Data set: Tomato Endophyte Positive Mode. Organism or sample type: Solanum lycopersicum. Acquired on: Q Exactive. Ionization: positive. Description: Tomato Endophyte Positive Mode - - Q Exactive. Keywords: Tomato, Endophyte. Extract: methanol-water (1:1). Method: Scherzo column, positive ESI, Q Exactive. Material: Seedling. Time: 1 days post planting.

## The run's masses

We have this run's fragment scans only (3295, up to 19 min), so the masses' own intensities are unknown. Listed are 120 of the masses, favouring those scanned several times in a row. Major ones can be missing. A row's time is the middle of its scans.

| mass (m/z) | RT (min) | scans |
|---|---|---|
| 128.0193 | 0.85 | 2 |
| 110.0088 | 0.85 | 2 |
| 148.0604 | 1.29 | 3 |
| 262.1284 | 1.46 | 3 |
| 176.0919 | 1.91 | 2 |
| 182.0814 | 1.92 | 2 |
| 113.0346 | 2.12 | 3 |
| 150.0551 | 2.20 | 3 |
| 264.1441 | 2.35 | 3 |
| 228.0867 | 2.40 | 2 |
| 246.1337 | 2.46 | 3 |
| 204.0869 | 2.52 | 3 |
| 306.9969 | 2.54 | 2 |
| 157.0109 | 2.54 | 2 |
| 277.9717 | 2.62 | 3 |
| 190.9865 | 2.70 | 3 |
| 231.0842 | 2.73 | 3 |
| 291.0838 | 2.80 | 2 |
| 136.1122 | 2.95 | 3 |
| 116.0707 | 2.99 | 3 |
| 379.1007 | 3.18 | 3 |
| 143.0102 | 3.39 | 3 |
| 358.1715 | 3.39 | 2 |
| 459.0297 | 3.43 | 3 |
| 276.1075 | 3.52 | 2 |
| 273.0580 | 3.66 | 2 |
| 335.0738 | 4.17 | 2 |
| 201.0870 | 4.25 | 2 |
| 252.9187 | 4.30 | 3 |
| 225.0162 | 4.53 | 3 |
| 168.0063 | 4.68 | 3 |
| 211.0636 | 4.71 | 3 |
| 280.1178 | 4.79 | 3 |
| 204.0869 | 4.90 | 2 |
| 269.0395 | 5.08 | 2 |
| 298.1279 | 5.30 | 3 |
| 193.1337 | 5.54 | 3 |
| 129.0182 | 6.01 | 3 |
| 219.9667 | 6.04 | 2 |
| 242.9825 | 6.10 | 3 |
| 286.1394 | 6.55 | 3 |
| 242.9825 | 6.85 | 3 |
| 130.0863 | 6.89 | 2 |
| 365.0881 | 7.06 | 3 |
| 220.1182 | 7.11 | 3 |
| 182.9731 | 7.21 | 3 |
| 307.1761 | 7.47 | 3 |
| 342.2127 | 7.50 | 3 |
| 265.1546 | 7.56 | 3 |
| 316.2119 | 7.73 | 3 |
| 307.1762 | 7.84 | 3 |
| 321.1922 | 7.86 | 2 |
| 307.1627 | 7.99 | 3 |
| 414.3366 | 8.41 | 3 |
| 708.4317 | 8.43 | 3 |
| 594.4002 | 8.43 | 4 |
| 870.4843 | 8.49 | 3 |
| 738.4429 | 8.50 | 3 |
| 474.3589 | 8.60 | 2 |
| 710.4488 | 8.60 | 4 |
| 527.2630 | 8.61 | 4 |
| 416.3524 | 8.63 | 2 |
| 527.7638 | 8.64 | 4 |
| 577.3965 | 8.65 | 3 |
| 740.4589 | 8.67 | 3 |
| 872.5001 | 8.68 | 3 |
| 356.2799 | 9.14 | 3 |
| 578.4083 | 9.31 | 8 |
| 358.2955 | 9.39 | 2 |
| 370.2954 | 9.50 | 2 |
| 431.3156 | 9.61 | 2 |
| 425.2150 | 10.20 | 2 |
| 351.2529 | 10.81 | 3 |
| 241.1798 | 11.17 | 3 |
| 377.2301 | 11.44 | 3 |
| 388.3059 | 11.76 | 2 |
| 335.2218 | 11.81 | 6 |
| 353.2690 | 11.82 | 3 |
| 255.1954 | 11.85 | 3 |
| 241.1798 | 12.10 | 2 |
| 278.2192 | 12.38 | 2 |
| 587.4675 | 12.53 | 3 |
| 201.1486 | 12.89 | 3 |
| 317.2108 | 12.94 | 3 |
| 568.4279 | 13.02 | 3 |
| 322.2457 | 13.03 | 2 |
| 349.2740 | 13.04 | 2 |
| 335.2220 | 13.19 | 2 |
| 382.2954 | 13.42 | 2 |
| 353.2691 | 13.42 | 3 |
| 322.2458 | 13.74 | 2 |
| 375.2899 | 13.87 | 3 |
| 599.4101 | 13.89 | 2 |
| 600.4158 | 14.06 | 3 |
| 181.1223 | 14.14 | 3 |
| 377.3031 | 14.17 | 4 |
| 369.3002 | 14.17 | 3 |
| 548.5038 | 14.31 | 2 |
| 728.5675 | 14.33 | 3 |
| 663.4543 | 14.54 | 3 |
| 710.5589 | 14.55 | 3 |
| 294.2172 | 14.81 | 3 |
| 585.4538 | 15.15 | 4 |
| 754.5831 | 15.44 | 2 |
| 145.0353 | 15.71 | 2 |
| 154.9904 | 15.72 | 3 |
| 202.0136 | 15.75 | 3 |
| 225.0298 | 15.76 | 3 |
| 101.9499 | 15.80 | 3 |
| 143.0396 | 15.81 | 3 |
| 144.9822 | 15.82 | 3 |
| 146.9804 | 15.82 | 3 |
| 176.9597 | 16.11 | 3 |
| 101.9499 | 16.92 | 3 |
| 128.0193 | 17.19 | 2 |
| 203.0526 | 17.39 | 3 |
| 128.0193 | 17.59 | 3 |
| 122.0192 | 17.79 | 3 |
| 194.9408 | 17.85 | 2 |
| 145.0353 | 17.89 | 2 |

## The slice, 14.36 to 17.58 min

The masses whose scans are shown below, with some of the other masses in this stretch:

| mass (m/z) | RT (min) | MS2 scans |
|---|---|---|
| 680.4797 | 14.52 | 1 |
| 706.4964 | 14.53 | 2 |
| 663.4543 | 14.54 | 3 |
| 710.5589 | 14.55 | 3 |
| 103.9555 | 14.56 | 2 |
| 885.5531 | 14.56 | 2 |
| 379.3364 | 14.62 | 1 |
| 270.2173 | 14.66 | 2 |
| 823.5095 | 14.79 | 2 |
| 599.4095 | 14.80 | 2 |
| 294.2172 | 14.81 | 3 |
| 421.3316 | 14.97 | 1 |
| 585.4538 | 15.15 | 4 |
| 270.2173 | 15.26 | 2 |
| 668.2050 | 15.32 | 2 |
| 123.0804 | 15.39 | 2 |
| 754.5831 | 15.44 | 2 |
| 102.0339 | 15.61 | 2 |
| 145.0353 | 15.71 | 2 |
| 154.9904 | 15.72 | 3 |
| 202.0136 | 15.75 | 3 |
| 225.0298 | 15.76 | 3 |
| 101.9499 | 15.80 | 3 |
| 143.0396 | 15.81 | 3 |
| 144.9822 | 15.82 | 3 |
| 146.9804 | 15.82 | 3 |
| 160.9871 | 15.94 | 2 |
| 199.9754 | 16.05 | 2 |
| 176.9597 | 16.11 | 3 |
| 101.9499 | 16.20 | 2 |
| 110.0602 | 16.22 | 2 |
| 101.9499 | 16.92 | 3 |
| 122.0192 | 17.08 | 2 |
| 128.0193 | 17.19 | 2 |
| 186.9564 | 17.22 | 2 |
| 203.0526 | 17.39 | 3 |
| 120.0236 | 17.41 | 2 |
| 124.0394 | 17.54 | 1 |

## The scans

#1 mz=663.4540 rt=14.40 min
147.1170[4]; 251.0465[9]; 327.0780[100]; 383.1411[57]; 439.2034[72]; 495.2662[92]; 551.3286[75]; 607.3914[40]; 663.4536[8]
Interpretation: Precursor loses C4H8 to 607.3914. Formula candidates: C42H64O4P+ 0.53. Top candidate: [M+H]+ of C42H63O4P. Under C42H64O4P+: assigned ions: 607.3914 C38H56O4P+, 551.3286 C34H48O4P+, 495.2662 C30H40O4P+, 439.2034 C26H32O4P+, 383.1411 C22H24O4P+, 327.0780 C18H16O4P+, 251.0465 C12H12O4P+, 147.1170 C11H15+. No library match.

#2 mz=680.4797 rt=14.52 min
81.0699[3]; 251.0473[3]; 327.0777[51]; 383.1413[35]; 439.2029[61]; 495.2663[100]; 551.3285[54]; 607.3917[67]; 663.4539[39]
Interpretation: [M+NH4]+ of C42H63O4P, probably Tris(2,4-di-tert-butylphenyl)phosphate, CC(C)(C)c1ccc(OP(=O)(Oc2ccc(C(C)(C)C)cc2C(C)(C)C)Oc2ccc(C(C)(C)C)cc2C(C)(C)C)c(C(C)(C)C)c1. Estimated probability 0.83. Likely class: Organic phosphoric acids and derivatives.
Fragment ions: 327.0777: C18H16O4P+ | 383.1413: C22H24O4P+ | 439.2029: C26H32O4P+ | 495.2663: C30H40O4P+ loss of C12H27N | 551.3285: C34H48O4P+ loss of C8H19N | 607.3917: C38H56O4P+ loss of C4H11N | 663.4539: C42H64O4P+ loss of NH3
Candidates for C42H63O4P [M+NH4]+, with the chance of each: Tris(2,4-di-tert-butylphenyl)phosphate, CC(C)(C)c1ccc(OP(=O)(Oc2ccc(C(C)(C)C)cc2C(C)(C)C)Oc2ccc(C(C)(C)C)cc2C(C)(C)C)c(C(C)(C)C)c1 (0.83) | not listed (0.17)

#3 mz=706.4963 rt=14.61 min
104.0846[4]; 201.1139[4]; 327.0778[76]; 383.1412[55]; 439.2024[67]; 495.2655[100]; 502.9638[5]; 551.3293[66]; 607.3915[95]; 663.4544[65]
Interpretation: Formula candidates: C44H69NO4P+ 0.12. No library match.

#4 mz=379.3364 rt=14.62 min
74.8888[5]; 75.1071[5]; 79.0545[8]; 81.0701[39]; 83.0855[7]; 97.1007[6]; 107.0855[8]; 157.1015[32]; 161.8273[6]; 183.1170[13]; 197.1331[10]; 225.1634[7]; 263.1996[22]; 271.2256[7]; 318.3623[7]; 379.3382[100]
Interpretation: Small ions: 157.1015 C12H13+, 107.0855 C8H11+, 97.1007 C7H13+, 83.0855 C6H11+, 81.0701 C6H9+, 79.0545 C6H7+. Formula: undetermined. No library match.

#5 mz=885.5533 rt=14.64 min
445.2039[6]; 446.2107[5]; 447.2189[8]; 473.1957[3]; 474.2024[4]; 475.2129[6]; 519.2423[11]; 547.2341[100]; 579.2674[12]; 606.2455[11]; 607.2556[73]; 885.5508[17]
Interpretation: Tentatively Pheophytin-b, C=Cc1c(C)c2cc3nc(c4c5[nH]c(cc6nc(cc1[nH]2)C(C=O)=C6CC)c(C)c5C(=O)C4C(=O)OC)C(CCC(=O)OCC=C(C)CCCC(C)CCCC(C)CCCC(C)C)C3C or a related isomer (C55H72N4O6, [M+H]+). Estimated probability 0.65. Likely class: Tetrapyrroles and derivatives.
Fragment ions: 446.2107: C31H28NO2+ | 519.2423: C34H33NO4+• | 547.2341: C33H31N4O4+ | 606.2455: C35H34N4O6+• | 607.2556: C35H35N4O6+ | 885.5508: precursor

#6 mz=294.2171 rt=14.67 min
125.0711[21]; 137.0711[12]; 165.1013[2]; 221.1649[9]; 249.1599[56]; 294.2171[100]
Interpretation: Precursor loses C2H7N to 249.1599. Formula candidates: C16H28N3O2+ 0.65. Under C16H28N3O2+: assigned product ions: 249.1599 C14H21N2O2+, 221.1649 C13H21N2O+, 137.0711 C7H9N2O+, 125.0711 C6H9N2O+. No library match.

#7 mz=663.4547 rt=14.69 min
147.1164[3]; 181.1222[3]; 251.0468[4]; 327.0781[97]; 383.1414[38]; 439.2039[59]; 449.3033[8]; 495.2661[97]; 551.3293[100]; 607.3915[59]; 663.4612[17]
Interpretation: Elutes with scan 2, and the two masses fit one molecule, C42H63O4P, as [M+NH4]+ there and [M+H]+ here. Without that clue: Precursor loses C4H8 to 607.3915. Formula candidates: C42H64O4P+ 0.39. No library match.

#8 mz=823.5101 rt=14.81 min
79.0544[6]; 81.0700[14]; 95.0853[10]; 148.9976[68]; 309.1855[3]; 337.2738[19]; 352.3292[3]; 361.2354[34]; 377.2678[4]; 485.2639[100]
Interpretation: Small ions: 95.0853 C7H11+, 81.0700 C6H9+, 79.0544 C6H7+. Formula: undetermined. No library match.

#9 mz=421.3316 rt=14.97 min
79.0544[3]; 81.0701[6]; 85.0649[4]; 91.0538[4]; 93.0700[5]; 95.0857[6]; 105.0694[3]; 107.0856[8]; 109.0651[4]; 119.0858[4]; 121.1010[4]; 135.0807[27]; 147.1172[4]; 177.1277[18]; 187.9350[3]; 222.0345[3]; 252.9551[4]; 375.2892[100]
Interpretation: The ion is best explained as C26H45O4+.
Fragment ions: 81.0701: C6H9+ | 85.0649: C5H9O+ | 93.0700: C7H9+ | 95.0857: C7H11+ | 107.0856: C8H11+ | 119.0858: C9H11+ | 135.0807: C9H11O+ | 177.1277: C12H17O+ | 375.2892: C24H39O3+ loss of C2H6O

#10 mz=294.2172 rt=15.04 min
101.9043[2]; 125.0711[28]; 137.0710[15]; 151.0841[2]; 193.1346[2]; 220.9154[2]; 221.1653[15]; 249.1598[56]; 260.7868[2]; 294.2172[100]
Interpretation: Precursor loses C2H7N to 249.1598. Formula candidates: C16H28N3O2+ 0.78. Under C16H28N3O2+: peaks explained: 249.1598 C14H21N2O2+, 221.1653 C13H21N2O+, 193.1346 C11H17N2O+, 137.0710 C7H9N2O+, 125.0711 C6H9N2O+. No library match.

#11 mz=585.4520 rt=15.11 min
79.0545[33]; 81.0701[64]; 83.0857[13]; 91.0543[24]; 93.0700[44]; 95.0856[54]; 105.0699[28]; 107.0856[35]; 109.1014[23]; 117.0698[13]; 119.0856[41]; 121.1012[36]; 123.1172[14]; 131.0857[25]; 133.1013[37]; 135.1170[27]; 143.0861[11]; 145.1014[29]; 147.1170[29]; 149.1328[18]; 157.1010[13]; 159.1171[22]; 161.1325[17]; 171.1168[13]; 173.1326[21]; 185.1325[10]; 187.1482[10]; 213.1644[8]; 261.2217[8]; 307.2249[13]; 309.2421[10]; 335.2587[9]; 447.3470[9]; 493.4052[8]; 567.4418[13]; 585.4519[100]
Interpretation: Tentative composition C37H61O5+.
Fragment ions: 79.0545: C6H7+ | 81.0701: C6H9+ | 83.0857: C6H11+ | 91.0543: C7H7+ | 93.0700: C7H9+ | 95.0856: C7H11+ | 105.0699: C8H9+ | 107.0856: C8H11+ | 109.1014: C8H13+ | 117.0698: C9H9+ | 119.0856: C9H11+ | 121.1012: C9H13+ | 123.1172: C9H15+ | 131.0857: C10H11+ | 133.1013: C10H13+ | 135.1170: C10H15+ | 143.0861: C11H11+ | 145.1014: C11H13+ | 147.1170: C11H15+ | 149.1328: C11H17+ | 157.1010: C12H13+ | 159.1171: C12H15+ | 161.1325: C12H17+ | 171.1168: C13H15+ | 173.1326: C13H17+ | 185.1325: C14H17+ | 187.1482: C14H19+ | 213.1644: C16H21+ | 261.2217: C18H29O+ | 309.2421: C19H33O3+ | 335.2587: C21H35O3+ | 447.3470: C28H47O4+ loss of C9H14O | 493.4052: C34H53O2+ loss of C3H8O3 | 567.4418: C37H59O4+ loss of H2O | 585.4519: precursor

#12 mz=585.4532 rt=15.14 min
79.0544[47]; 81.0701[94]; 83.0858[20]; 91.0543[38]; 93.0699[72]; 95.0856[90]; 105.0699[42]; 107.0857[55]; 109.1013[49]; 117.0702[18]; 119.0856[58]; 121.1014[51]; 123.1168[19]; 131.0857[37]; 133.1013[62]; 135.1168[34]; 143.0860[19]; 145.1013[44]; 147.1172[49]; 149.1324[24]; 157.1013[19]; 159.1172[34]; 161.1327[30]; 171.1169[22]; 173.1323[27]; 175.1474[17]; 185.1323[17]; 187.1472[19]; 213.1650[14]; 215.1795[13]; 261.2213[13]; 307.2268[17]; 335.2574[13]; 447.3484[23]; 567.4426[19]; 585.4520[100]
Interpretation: Tentative composition C37H61O5+.
Fragment ions: 79.0544: C6H7+ | 81.0701: C6H9+ | 83.0858: C6H11+ | 91.0543: C7H7+ | 93.0699: C7H9+ | 95.0856: C7H11+ | 105.0699: C8H9+ | 107.0857: C8H11+ | 109.1013: C8H13+ | 117.0702: C9H9+ | 119.0856: C9H11+ | 121.1014: C9H13+ | 123.1168: C9H15+ | 131.0857: C10H11+ | 133.1013: C10H13+ | 135.1168: C10H15+ | 143.0860: C11H11+ | 145.1013: C11H13+ | 147.1172: C11H15+ | 149.1324: C11H17+ | 157.1013: C12H13+ | 159.1172: C12H15+ | 161.1327: C12H17+ | 171.1169: C13H15+ | 173.1323: C13H17+ | 175.1474: C13H19+ | 185.1323: C14H17+ | 213.1650: C16H21+ | 215.1795: C16H23+ | 261.2213: C18H29O+ | 307.2268: C19H31O3+ | 335.2574: C21H35O3+ | 447.3484: C28H47O4+ loss of C9H14O | 567.4426: C37H59O4+ loss of H2O | 585.4520: precursor

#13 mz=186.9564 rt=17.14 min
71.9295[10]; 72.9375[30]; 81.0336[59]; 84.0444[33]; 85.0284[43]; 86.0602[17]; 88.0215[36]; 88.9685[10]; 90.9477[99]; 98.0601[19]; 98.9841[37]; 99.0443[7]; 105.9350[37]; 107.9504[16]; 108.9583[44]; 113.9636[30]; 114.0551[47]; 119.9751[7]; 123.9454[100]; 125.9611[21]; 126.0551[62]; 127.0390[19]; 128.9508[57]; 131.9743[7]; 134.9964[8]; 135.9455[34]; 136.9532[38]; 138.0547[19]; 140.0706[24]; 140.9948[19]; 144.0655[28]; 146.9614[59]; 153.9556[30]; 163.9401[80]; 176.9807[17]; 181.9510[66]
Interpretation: Likely inorganic or metal-containing ion. Estimated probability 0.80.

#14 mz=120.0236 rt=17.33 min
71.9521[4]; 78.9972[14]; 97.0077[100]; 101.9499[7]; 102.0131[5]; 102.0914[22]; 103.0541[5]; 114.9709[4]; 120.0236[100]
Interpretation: Formula: undetermined. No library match.

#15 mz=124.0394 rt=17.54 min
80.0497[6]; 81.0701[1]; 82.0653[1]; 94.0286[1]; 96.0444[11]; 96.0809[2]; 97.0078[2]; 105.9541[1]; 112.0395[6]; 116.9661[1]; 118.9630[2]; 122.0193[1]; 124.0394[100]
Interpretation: Ion C6H6NO2+, likely [M+H]+ of C6H5NO2; structure open. Estimated probability 0.77.
Fragment ions: 80.0497: C5H6N+ loss of CO2 | 94.0286: C5H4NO+ loss of CH2O | 96.0444: C5H6NO+ loss of CO | 124.0394: precursor

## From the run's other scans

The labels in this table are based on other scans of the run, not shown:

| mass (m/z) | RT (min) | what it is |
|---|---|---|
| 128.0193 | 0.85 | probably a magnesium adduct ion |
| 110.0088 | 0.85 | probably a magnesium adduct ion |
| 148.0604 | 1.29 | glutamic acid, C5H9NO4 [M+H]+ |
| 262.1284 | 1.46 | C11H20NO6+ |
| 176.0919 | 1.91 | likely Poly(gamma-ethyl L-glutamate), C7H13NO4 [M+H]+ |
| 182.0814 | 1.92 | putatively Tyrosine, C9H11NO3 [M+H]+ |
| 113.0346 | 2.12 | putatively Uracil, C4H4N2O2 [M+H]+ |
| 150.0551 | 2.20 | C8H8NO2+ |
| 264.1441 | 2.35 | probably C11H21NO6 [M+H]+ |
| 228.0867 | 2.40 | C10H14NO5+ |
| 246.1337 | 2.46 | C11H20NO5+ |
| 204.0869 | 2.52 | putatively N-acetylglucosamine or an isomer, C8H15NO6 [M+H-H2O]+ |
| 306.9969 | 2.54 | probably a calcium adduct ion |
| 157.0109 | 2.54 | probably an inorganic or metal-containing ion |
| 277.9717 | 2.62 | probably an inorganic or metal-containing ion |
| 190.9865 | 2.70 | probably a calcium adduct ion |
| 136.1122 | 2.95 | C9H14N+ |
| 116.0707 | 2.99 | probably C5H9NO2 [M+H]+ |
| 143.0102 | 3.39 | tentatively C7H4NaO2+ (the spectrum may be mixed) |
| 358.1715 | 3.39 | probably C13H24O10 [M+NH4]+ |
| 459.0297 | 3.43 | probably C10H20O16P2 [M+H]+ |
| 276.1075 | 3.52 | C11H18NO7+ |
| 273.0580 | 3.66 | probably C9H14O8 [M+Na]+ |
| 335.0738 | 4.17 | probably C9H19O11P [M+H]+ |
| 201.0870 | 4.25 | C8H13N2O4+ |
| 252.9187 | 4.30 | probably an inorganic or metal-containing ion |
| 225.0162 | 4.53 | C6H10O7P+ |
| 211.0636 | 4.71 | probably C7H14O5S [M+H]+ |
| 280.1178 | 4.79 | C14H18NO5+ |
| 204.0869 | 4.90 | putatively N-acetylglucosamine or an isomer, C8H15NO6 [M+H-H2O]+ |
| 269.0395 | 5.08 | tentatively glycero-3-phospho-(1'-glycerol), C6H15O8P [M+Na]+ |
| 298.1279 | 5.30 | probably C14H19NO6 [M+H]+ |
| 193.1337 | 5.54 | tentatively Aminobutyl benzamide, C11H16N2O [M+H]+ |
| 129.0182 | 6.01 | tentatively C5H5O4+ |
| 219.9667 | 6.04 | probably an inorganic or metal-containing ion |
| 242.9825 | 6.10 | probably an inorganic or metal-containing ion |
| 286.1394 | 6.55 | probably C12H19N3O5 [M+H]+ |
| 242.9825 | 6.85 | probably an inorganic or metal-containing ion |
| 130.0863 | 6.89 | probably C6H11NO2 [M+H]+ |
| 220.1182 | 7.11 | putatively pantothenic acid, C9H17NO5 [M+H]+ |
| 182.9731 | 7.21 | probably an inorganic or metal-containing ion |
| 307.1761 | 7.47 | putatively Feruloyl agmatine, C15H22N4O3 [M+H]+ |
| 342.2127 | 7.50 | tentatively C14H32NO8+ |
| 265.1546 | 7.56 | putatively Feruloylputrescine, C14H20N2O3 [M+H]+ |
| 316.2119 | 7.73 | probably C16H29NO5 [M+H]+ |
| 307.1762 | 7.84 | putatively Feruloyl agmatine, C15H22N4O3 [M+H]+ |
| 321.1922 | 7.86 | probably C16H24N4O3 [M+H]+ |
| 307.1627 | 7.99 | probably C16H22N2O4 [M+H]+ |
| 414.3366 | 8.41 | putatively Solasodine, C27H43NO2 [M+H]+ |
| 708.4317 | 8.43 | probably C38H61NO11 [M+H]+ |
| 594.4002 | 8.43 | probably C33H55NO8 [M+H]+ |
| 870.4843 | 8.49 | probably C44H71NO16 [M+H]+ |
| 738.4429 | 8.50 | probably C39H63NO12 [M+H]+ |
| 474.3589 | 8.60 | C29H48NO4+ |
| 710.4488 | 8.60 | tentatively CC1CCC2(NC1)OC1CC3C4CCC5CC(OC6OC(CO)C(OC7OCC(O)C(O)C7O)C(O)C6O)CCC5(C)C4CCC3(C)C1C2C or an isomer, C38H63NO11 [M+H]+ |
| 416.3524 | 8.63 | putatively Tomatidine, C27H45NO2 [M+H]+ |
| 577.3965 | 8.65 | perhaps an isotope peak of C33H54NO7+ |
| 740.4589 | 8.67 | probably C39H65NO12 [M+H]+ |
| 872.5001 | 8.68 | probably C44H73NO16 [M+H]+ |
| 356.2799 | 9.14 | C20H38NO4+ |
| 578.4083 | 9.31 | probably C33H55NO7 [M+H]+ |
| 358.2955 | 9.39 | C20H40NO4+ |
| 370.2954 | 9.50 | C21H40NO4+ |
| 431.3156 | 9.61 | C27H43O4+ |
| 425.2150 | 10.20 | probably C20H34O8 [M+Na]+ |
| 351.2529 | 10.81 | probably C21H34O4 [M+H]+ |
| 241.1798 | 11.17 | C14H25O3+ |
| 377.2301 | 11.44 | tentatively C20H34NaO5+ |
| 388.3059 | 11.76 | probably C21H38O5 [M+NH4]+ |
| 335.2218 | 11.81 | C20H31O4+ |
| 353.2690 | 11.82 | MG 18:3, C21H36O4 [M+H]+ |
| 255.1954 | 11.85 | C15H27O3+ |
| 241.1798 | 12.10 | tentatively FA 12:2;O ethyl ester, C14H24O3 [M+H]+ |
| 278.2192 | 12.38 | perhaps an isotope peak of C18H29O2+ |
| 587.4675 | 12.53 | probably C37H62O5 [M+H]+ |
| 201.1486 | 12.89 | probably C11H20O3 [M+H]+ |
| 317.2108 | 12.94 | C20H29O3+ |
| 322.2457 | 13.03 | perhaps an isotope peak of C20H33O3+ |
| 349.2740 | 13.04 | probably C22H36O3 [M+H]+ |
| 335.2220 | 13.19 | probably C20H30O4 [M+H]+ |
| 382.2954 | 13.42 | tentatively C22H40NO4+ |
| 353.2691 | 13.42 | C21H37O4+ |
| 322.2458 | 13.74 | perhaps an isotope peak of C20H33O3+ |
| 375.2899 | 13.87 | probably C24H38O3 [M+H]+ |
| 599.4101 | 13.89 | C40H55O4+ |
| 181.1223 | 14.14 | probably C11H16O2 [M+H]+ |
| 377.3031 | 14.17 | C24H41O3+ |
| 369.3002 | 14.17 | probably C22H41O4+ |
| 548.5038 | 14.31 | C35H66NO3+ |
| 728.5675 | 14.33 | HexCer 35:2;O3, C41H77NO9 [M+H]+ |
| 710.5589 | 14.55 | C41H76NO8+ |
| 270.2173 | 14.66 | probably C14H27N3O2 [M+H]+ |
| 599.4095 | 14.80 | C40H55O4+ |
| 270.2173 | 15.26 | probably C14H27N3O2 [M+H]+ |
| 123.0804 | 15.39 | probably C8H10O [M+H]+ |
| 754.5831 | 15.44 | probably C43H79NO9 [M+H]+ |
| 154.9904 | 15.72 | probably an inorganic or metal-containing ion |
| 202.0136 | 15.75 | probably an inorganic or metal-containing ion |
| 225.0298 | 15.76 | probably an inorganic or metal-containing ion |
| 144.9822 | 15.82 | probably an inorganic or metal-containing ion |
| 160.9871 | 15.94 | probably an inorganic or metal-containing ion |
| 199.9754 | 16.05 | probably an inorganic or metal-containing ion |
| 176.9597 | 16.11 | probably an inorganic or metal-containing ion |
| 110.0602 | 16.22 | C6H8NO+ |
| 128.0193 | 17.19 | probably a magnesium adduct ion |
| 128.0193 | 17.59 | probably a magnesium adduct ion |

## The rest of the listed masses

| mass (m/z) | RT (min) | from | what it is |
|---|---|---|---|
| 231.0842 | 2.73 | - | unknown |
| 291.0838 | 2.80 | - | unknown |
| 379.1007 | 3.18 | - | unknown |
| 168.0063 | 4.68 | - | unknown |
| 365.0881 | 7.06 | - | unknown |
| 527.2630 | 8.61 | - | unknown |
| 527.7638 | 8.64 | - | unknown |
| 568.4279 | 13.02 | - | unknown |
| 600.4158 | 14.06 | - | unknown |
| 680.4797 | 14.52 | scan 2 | likely Tris(2,4-di-tert-butylphenyl)phosphate, C42H63O4P [M+NH4]+, usually a lab contaminant |
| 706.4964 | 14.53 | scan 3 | unknown |
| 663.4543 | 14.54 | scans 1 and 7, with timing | probably [M+H]+ of the molecule that gives 680.4797 (likely Tris(2,4-di-tert-butylphenyl)phosphate), usually a lab contaminant |
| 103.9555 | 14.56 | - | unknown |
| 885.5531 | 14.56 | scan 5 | tentatively Pheophytin-b or an isomer, C55H72N4O6 [M+H]+ |
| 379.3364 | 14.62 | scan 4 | unknown |
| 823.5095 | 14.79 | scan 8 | unknown |
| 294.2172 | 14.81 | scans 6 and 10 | unknown |
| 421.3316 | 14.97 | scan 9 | C26H45O4+ |
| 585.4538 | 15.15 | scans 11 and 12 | tentatively C37H61O5+ |
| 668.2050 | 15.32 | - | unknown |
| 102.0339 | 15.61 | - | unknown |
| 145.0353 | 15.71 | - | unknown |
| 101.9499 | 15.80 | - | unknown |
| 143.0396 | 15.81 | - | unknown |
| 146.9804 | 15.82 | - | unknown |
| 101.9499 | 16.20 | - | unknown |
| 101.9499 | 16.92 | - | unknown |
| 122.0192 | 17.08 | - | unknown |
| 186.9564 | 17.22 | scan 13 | probably an inorganic or metal-containing ion |
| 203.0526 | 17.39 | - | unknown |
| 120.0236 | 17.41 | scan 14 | unknown |
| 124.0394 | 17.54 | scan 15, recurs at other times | probably C6H5NO2 [M+H]+ (perhaps background, or a peak's tail) |
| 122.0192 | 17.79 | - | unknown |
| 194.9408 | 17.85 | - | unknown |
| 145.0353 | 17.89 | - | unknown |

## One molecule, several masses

- At 14.52 min, 2 masses probably come from one molecule, likely Tris(2,4-di-tert-butylphenyl)phosphate (C42H63O4P), usually a lab contaminant: 680.4797 [M+NH4]+ and 663.4543 [M+H]+.